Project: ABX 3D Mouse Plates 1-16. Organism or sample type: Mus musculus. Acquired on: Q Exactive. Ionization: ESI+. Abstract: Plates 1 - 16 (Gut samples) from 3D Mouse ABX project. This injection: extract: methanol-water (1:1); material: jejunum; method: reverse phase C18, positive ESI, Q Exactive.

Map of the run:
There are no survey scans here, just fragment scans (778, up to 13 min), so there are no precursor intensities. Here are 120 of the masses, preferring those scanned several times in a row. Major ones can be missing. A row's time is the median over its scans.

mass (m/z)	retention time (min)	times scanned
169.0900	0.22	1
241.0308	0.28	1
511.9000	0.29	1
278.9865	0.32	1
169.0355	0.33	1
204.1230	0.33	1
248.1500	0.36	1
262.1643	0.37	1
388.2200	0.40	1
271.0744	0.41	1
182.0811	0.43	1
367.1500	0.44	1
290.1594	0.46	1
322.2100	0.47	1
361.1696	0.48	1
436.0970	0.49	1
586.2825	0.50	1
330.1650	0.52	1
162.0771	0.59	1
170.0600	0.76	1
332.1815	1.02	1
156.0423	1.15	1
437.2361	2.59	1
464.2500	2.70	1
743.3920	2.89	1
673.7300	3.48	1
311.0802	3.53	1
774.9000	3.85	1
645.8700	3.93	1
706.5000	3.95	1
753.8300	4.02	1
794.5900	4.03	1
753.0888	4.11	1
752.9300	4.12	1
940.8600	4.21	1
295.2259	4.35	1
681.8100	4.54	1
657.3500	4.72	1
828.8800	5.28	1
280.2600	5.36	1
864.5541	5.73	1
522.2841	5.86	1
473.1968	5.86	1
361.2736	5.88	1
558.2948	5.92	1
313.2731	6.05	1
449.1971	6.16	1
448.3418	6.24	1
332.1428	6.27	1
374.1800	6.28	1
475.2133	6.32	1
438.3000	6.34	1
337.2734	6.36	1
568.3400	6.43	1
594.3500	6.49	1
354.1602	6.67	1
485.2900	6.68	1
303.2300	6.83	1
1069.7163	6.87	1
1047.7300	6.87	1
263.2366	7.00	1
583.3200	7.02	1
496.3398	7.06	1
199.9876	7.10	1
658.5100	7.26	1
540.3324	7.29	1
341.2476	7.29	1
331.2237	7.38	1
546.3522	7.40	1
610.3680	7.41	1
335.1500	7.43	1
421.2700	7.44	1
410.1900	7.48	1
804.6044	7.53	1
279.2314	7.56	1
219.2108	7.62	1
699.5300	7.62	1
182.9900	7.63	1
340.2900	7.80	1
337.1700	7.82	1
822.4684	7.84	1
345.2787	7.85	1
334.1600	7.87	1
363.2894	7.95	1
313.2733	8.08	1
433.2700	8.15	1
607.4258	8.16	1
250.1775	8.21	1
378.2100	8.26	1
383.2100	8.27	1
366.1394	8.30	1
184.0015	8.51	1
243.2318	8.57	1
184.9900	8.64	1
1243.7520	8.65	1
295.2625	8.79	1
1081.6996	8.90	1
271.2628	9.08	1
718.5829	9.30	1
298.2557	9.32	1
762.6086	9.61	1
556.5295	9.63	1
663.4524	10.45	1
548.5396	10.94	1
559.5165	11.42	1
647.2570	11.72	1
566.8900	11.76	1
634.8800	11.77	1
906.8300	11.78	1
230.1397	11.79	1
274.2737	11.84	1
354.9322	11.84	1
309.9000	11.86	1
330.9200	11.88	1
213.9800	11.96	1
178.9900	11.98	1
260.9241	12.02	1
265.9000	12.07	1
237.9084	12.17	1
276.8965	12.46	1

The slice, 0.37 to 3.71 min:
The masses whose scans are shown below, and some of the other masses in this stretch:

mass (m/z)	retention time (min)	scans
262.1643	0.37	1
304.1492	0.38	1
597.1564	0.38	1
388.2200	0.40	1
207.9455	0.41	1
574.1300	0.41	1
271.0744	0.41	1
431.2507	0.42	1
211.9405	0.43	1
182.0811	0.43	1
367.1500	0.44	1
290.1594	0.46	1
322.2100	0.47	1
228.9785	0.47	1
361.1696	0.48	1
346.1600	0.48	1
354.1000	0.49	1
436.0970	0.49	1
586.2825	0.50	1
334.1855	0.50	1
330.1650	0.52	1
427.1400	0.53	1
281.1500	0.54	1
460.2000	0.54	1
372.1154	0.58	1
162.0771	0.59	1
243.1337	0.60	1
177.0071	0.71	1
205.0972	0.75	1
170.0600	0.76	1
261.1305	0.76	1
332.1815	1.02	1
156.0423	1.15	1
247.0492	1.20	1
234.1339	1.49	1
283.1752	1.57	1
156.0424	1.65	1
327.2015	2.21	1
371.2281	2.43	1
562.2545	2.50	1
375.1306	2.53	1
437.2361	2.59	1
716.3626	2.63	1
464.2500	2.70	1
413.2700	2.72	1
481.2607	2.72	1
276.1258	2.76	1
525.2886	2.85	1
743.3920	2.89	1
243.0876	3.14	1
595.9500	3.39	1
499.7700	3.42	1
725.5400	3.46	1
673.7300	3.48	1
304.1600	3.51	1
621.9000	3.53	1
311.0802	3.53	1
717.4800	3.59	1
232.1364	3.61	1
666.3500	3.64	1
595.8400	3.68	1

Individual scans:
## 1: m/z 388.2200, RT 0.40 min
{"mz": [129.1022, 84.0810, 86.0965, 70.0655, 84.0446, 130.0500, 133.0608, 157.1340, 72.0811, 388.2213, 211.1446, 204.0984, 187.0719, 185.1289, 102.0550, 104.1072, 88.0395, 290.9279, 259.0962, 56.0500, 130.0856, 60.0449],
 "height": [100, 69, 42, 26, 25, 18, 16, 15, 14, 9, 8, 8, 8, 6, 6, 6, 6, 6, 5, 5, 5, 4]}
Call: Tentatively Leu-Gln-Gln, CC(C)CC(N)C(=O)NC(CCC(N)=O)C(=O)NC(CCC(N)=O)C(=O)O or a related isomer (C16H29N5O6, [M+H]+). A better scan would help confirm this.
Possible structures for C16H29N5O6 [M+H]+ (probability):
  Leu-Gln-Gln, CC(C)CC(N)C(=O)NC(CCC(N)=O)C(=O)NC(CCC(N)=O)C(=O)O (15%)
  something else (85%)

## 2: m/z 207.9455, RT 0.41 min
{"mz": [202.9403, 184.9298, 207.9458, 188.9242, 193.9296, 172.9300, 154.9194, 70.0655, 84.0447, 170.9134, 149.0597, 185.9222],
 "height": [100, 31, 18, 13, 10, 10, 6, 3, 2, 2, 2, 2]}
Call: Likely inorganic or metal-containing ion.

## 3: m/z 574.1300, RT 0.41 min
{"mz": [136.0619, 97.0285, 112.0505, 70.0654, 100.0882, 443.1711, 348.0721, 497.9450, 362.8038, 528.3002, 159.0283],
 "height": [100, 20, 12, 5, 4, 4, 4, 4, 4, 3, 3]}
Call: Fragment formulas: 136.0619 C5H6N5+, 112.0505 C4H6N3O+, 97.0285 C5H5O2+, 70.0654 C4H8N+. Ion C19H25N7O12P+, likely [M+H]+ of C19H24N7O12P; structure open.
Possible structures for C19H24N7O12P [M+H]+ (probability):
  Nc1ncnc2c1ncn2C1OC(CO)C(OP(=O)(O)OCC2OC(n3ccc(=O)[nH]c3=O)C(O)C2O)C1O (25%)
  Uridylyladenosine, Nc1ncnc2c1ncn2C1OC(COP(=O)(O)OC2C(CO)OC(n3ccc(=O)[nH]c3=O)C2O)C(O)C1O (17%)
  something else (58%)

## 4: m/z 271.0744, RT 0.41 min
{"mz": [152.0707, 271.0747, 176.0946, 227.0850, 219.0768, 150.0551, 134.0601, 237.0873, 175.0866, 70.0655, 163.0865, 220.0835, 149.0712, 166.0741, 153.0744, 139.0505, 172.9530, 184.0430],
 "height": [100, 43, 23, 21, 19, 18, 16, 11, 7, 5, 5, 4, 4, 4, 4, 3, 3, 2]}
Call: Losses from the precursor: H2S to 237.0873, CO2 to 227.0850. Tentatively Cc1ncc(CO)c(C2NC(C(=O)O)CS2)c1O (C11H14N2O4S, [M+H]+). Likely class: Carboxylic acids and derivatives.
Possible structures for C11H14N2O4S [M+H]+ (probability):
  Cc1ncc(CO)c(C2NC(C(=O)O)CS2)c1O (55%)
  Cc1ncc(CO)c(C=NC(CS)C(=O)O)c1O (in silico) (7%)
  something else (38%)

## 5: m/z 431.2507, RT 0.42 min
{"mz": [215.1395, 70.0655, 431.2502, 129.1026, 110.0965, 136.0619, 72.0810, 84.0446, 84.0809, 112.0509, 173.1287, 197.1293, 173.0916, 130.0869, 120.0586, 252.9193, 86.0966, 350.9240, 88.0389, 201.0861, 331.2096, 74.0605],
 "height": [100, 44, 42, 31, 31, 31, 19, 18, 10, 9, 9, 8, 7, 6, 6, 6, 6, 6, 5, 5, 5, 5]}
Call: Ion formula probably C19H35N4O7+. Possibly formed in the source.

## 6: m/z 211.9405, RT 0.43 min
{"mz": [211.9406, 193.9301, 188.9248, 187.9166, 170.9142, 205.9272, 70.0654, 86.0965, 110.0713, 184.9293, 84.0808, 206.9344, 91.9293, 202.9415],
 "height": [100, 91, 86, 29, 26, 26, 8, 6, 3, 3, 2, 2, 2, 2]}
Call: Likely inorganic or metal-containing ion.

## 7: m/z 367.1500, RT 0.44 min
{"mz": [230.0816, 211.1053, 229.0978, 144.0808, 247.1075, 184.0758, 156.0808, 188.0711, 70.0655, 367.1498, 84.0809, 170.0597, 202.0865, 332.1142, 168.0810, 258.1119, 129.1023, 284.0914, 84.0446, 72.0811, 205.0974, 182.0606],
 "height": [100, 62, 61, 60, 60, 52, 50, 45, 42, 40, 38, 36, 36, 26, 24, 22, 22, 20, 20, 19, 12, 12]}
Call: The ion at 184.0758 would be the monomer if this is a proton-bound dimer. Losses from the precursor: H2O + NH3 to 332.1142, C6H10O5 to 205.0974. Candidate ion formulas, none certain: C17H23N2O7+ 0.91. Top candidate: [M+H]+ of C17H22N2O7. If C17H23N2O7+: peaks explained: 230.0816 C13H12NO3+, 229.0978 C13H13N2O2+, 144.0808 C10H10N+.

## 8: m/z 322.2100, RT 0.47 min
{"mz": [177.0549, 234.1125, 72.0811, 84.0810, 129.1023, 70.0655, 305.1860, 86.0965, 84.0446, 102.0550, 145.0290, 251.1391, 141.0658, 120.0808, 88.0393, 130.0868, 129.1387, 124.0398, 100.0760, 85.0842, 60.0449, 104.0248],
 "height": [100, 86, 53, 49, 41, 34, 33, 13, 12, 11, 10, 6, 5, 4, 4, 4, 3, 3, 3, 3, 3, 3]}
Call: Small ions: 129.1023 C6H13N2O+, 86.0965 C5H12N+, 84.0810 C5H10N+, 72.0811 C4H10N+, 70.0655 C4H8N+. Candidate ion formulas, none certain: C15H29N3NaO3+ 0.20.

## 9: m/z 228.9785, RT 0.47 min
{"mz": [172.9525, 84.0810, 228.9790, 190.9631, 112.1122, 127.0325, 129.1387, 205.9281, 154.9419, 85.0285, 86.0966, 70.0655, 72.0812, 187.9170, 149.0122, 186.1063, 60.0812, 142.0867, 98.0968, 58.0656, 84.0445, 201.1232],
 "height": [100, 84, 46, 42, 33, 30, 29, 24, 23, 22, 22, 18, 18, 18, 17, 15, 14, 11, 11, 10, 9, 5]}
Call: Likely inorganic or metal-containing ion. A better scan would help confirm this.

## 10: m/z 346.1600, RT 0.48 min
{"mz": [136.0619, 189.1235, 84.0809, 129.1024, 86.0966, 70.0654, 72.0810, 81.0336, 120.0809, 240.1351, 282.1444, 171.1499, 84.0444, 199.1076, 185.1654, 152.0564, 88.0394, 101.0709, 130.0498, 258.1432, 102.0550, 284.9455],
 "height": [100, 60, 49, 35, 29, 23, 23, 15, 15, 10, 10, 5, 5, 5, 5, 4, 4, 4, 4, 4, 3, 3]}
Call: Ion C14H24N3O7+, likely [M+H]+ of C14H23N3O7; structure open.
Possible structures for C14H23N3O7 [M+H]+ (probability):
  CC(=O)NCCCCC(NC(=O)C(CC(=O)O)NC(C)=O)C(=O)O (in silico) (11%)
  CC(=O)NC(CCCCNC(=O)CC(NC(C)=O)C(=O)O)C(=O)O (in silico) (3%)
  something else (86%)

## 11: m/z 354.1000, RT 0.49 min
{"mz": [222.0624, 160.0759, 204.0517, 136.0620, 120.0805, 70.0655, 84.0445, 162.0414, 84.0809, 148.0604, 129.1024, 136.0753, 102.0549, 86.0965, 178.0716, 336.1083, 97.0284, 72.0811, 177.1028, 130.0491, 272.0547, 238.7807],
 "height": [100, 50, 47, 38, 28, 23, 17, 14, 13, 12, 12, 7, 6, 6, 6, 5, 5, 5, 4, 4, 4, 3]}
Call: Small ions: 162.0414 C6H4N5O+, 136.0620 C5H6N5+, 120.0805 C8H10N+, 84.0445 C4H6NO+, 70.0655 C4H8N+.

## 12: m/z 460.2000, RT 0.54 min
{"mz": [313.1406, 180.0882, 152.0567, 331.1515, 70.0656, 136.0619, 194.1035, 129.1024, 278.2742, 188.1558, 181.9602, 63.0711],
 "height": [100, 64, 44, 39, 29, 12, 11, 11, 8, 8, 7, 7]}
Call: Small ions: 136.0619 C5H6N5+, 129.1024 C6H13N2O+, 70.0656 C4H8N+.

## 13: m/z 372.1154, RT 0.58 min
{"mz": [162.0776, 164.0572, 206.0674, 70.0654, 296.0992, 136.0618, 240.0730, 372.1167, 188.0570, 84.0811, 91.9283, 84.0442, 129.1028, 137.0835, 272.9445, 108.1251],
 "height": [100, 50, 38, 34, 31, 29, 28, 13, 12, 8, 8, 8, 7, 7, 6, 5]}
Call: Losses from the precursor: C5H8O4 to 240.0730. Small ions: 162.0776 C7H8N5+, 136.0618 C5H6N5+, 84.0811 C5H10N+, 84.0442 C4H6NO+, 70.0654 C4H8N+. Candidate ion formulas, none certain: C13H18N5O8+ 0.18.

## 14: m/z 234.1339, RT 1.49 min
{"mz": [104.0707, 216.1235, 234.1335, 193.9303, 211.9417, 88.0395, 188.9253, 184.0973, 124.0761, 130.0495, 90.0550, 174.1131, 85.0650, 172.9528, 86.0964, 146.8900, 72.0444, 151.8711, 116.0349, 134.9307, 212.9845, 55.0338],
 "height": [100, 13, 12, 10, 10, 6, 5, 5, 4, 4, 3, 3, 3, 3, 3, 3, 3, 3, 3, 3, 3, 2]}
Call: Losses from the precursor: H2O to 216.1235. Assigned ions: 216.1235 C10H18NO4+, 104.0707 C4H10NO2+, 88.0395 C3H6NO2+. Tentatively Methyl pantothenate, COC(=O)CCNC(=O)C(O)C(C)(C)CO (C10H19NO5, [M+H]+). Likely class: Carboxylic acids and derivatives.
Possible structures for C10H19NO5 [M+H]+ (probability):
  Methyl pantothenate, COC(=O)CCNC(=O)C(O)C(C)(C)CO (66%)
  something else (34%)

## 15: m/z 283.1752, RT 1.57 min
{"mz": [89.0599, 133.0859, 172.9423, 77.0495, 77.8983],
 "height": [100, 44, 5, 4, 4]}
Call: [M+H]+ of C12H26O7, probably Hexaethylene glycol, OCCOCCOCCOCCOCCOCCO. Likely class: Organooxygen compounds.
Possible structures for C12H26O7 [M+H]+ (probability):
  Hexaethylene glycol, OCCOCCOCCOCCOCCOCCO (81%)
  something else (19%)

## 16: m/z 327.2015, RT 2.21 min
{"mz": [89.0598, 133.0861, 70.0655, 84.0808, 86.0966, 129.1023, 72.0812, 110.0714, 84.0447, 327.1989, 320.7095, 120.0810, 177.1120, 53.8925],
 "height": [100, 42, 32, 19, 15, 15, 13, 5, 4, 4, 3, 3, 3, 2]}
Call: Small ions: 133.0861 C6H13O3+, 89.0598 C4H9O2+, 86.0966 C5H12N+, 84.0808 C5H10N+, 70.0655 C4H8N+. Candidate ion formulas, none certain: C15H27N4O4+ 0.14.

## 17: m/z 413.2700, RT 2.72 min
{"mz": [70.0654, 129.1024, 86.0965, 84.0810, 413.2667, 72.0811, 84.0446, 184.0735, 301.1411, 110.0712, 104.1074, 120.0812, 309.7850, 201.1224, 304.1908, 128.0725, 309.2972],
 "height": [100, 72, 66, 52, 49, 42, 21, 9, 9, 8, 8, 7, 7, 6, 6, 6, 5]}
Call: Small ions: 129.1024 C6H13N2O+, 86.0965 C5H12N+, 84.0810 C5H10N+, 72.0811 C4H10N+, 70.0654 C4H8N+.

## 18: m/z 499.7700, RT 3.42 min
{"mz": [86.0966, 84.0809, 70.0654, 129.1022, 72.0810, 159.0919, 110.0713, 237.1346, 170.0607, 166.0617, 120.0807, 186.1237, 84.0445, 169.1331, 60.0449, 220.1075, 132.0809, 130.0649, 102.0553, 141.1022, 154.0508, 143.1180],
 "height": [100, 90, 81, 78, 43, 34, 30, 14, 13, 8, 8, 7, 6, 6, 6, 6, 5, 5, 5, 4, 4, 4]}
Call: Small ions: 129.1022 C6H13N2O+, 86.0966 C5H12N+, 84.0809 C5H10N+, 72.0810 C4H10N+, 70.0654 C4H8N+.

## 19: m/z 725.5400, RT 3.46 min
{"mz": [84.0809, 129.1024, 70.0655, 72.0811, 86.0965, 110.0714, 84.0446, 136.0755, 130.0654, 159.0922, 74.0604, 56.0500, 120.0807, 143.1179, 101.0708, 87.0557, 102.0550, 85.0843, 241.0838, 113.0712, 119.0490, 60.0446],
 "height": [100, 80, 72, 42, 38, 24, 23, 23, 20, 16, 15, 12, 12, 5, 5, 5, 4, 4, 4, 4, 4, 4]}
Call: Small ions: 129.1024 C6H13N2O+, 86.0965 C5H12N+, 84.0809 C5H10N+, 72.0811 C4H10N+, 70.0655 C4H8N+.

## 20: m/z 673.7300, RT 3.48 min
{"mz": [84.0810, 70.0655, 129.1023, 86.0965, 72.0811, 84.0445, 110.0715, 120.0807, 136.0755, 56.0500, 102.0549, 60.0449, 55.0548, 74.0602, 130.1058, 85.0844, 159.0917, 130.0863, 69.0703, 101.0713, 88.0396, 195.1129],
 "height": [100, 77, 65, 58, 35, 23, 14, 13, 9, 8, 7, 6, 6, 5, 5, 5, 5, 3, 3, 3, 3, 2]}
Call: Small ions: 129.1023 C6H13N2O+, 86.0965 C5H12N+, 84.0810 C5H10N+, 72.0811 C4H10N+, 70.0655 C4H8N+.

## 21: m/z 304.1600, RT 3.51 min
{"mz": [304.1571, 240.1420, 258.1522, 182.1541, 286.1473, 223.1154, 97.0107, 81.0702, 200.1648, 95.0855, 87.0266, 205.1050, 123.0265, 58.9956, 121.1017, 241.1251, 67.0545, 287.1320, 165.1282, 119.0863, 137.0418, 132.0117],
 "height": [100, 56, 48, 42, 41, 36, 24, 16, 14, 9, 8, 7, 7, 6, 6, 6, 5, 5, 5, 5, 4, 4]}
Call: Ion C14H26NO4S+, likely [M+H]+ of C14H25NO4S; structure open.

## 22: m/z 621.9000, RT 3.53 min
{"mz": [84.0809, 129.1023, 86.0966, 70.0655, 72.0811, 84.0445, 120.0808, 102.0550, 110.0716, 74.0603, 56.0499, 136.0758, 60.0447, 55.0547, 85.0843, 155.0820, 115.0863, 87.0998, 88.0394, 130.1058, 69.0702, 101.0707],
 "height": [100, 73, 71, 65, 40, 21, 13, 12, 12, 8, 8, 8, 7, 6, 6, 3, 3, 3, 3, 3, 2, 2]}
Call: Small ions: 129.1023 C6H13N2O+, 86.0966 C5H12N+, 84.0809 C5H10N+, 72.0811 C4H10N+, 70.0655 C4H8N+.

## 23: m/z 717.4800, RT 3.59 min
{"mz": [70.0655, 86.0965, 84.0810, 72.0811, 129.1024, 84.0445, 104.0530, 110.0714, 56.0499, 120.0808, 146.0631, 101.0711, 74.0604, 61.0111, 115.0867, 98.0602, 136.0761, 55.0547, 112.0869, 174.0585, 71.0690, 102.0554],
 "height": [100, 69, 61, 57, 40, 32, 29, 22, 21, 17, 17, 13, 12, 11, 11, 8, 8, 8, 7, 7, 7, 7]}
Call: Small ions: 129.1024 C6H13N2O+, 86.0965 C5H12N+, 84.0810 C5H10N+, 72.0811 C4H10N+, 70.0655 C4H8N+.

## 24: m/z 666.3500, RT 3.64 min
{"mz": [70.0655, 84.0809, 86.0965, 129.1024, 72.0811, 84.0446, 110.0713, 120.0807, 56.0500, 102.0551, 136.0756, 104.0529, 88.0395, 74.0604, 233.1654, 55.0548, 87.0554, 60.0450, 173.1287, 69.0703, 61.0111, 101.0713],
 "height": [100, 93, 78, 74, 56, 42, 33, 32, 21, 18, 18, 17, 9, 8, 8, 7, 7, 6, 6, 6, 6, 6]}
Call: Small ions: 129.1024 C6H13N2O+, 86.0965 C5H12N+, 84.0809 C5H10N+, 72.0811 C4H10N+, 70.0655 C4H8N+.

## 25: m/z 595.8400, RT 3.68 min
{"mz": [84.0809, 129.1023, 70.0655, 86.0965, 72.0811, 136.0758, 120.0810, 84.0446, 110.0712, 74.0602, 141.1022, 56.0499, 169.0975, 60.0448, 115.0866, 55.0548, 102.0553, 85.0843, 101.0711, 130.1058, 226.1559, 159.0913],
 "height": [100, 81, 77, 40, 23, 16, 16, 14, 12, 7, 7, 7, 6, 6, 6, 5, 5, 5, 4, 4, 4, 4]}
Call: Small ions: 129.1023 C6H13N2O+, 86.0965 C5H12N+, 84.0809 C5H10N+, 72.0811 C4H10N+, 70.0655 C4H8N+.

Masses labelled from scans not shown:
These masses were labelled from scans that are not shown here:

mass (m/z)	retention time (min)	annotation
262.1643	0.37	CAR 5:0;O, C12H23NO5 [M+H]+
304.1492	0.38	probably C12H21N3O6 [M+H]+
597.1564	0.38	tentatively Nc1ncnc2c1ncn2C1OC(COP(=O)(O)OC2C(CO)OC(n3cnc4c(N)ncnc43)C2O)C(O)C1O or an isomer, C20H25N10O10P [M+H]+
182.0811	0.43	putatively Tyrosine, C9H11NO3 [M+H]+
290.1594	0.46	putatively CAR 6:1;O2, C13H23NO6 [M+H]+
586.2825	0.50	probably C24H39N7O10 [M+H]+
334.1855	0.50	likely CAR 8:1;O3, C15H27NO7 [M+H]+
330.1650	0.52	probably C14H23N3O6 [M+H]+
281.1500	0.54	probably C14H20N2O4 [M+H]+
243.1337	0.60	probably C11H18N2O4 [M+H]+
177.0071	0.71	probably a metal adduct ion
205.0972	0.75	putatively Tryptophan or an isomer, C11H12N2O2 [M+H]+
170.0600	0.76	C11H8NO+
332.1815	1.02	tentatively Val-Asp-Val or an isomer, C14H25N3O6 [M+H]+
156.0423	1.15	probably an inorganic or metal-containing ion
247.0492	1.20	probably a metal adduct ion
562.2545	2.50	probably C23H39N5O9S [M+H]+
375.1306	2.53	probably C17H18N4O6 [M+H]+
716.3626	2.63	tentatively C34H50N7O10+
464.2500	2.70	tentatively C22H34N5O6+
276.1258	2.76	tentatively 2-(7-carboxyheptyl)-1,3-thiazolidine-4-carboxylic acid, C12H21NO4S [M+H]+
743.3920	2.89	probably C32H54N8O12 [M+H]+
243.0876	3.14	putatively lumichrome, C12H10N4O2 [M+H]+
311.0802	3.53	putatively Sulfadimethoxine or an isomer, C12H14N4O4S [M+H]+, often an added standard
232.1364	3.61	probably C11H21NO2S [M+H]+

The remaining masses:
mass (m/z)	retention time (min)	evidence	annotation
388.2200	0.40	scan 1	tentatively Leu-Gln-Gln or an isomer, C16H29N5O6 [M+H]+
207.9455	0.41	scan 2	probably an inorganic or metal-containing ion
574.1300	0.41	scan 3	probably C19H24N7O12P [M+H]+
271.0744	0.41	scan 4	tentatively Cc1ncc(CO)c(C2NC(C(=O)O)CS2)c1O, C11H14N2O4S [M+H]+
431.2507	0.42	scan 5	tentatively C19H35N4O7+
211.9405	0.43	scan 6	probably an inorganic or metal-containing ion
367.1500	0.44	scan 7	no label
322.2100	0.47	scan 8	no label
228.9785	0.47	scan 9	probably an inorganic or metal-containing ion
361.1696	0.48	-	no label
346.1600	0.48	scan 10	probably C14H23N3O7 [M+H]+
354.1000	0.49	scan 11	no label
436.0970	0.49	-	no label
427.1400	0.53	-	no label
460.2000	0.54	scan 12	no label
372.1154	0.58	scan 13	no label
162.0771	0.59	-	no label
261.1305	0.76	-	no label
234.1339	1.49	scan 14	tentatively Methyl pantothenate, C10H19NO5 [M+H]+
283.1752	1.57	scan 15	likely Hexaethylene glycol, C12H26O7 [M+H]+, usually a lab contaminant
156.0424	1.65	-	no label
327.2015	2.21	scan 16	no label
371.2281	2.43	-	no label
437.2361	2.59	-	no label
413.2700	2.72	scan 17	no label
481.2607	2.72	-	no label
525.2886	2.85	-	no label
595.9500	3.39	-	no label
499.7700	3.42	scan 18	no label
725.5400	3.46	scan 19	no label
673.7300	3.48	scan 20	no label
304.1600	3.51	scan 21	probably C14H25NO4S [M+H]+
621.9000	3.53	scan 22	no label
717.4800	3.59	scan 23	no label
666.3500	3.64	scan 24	no label
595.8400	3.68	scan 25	no label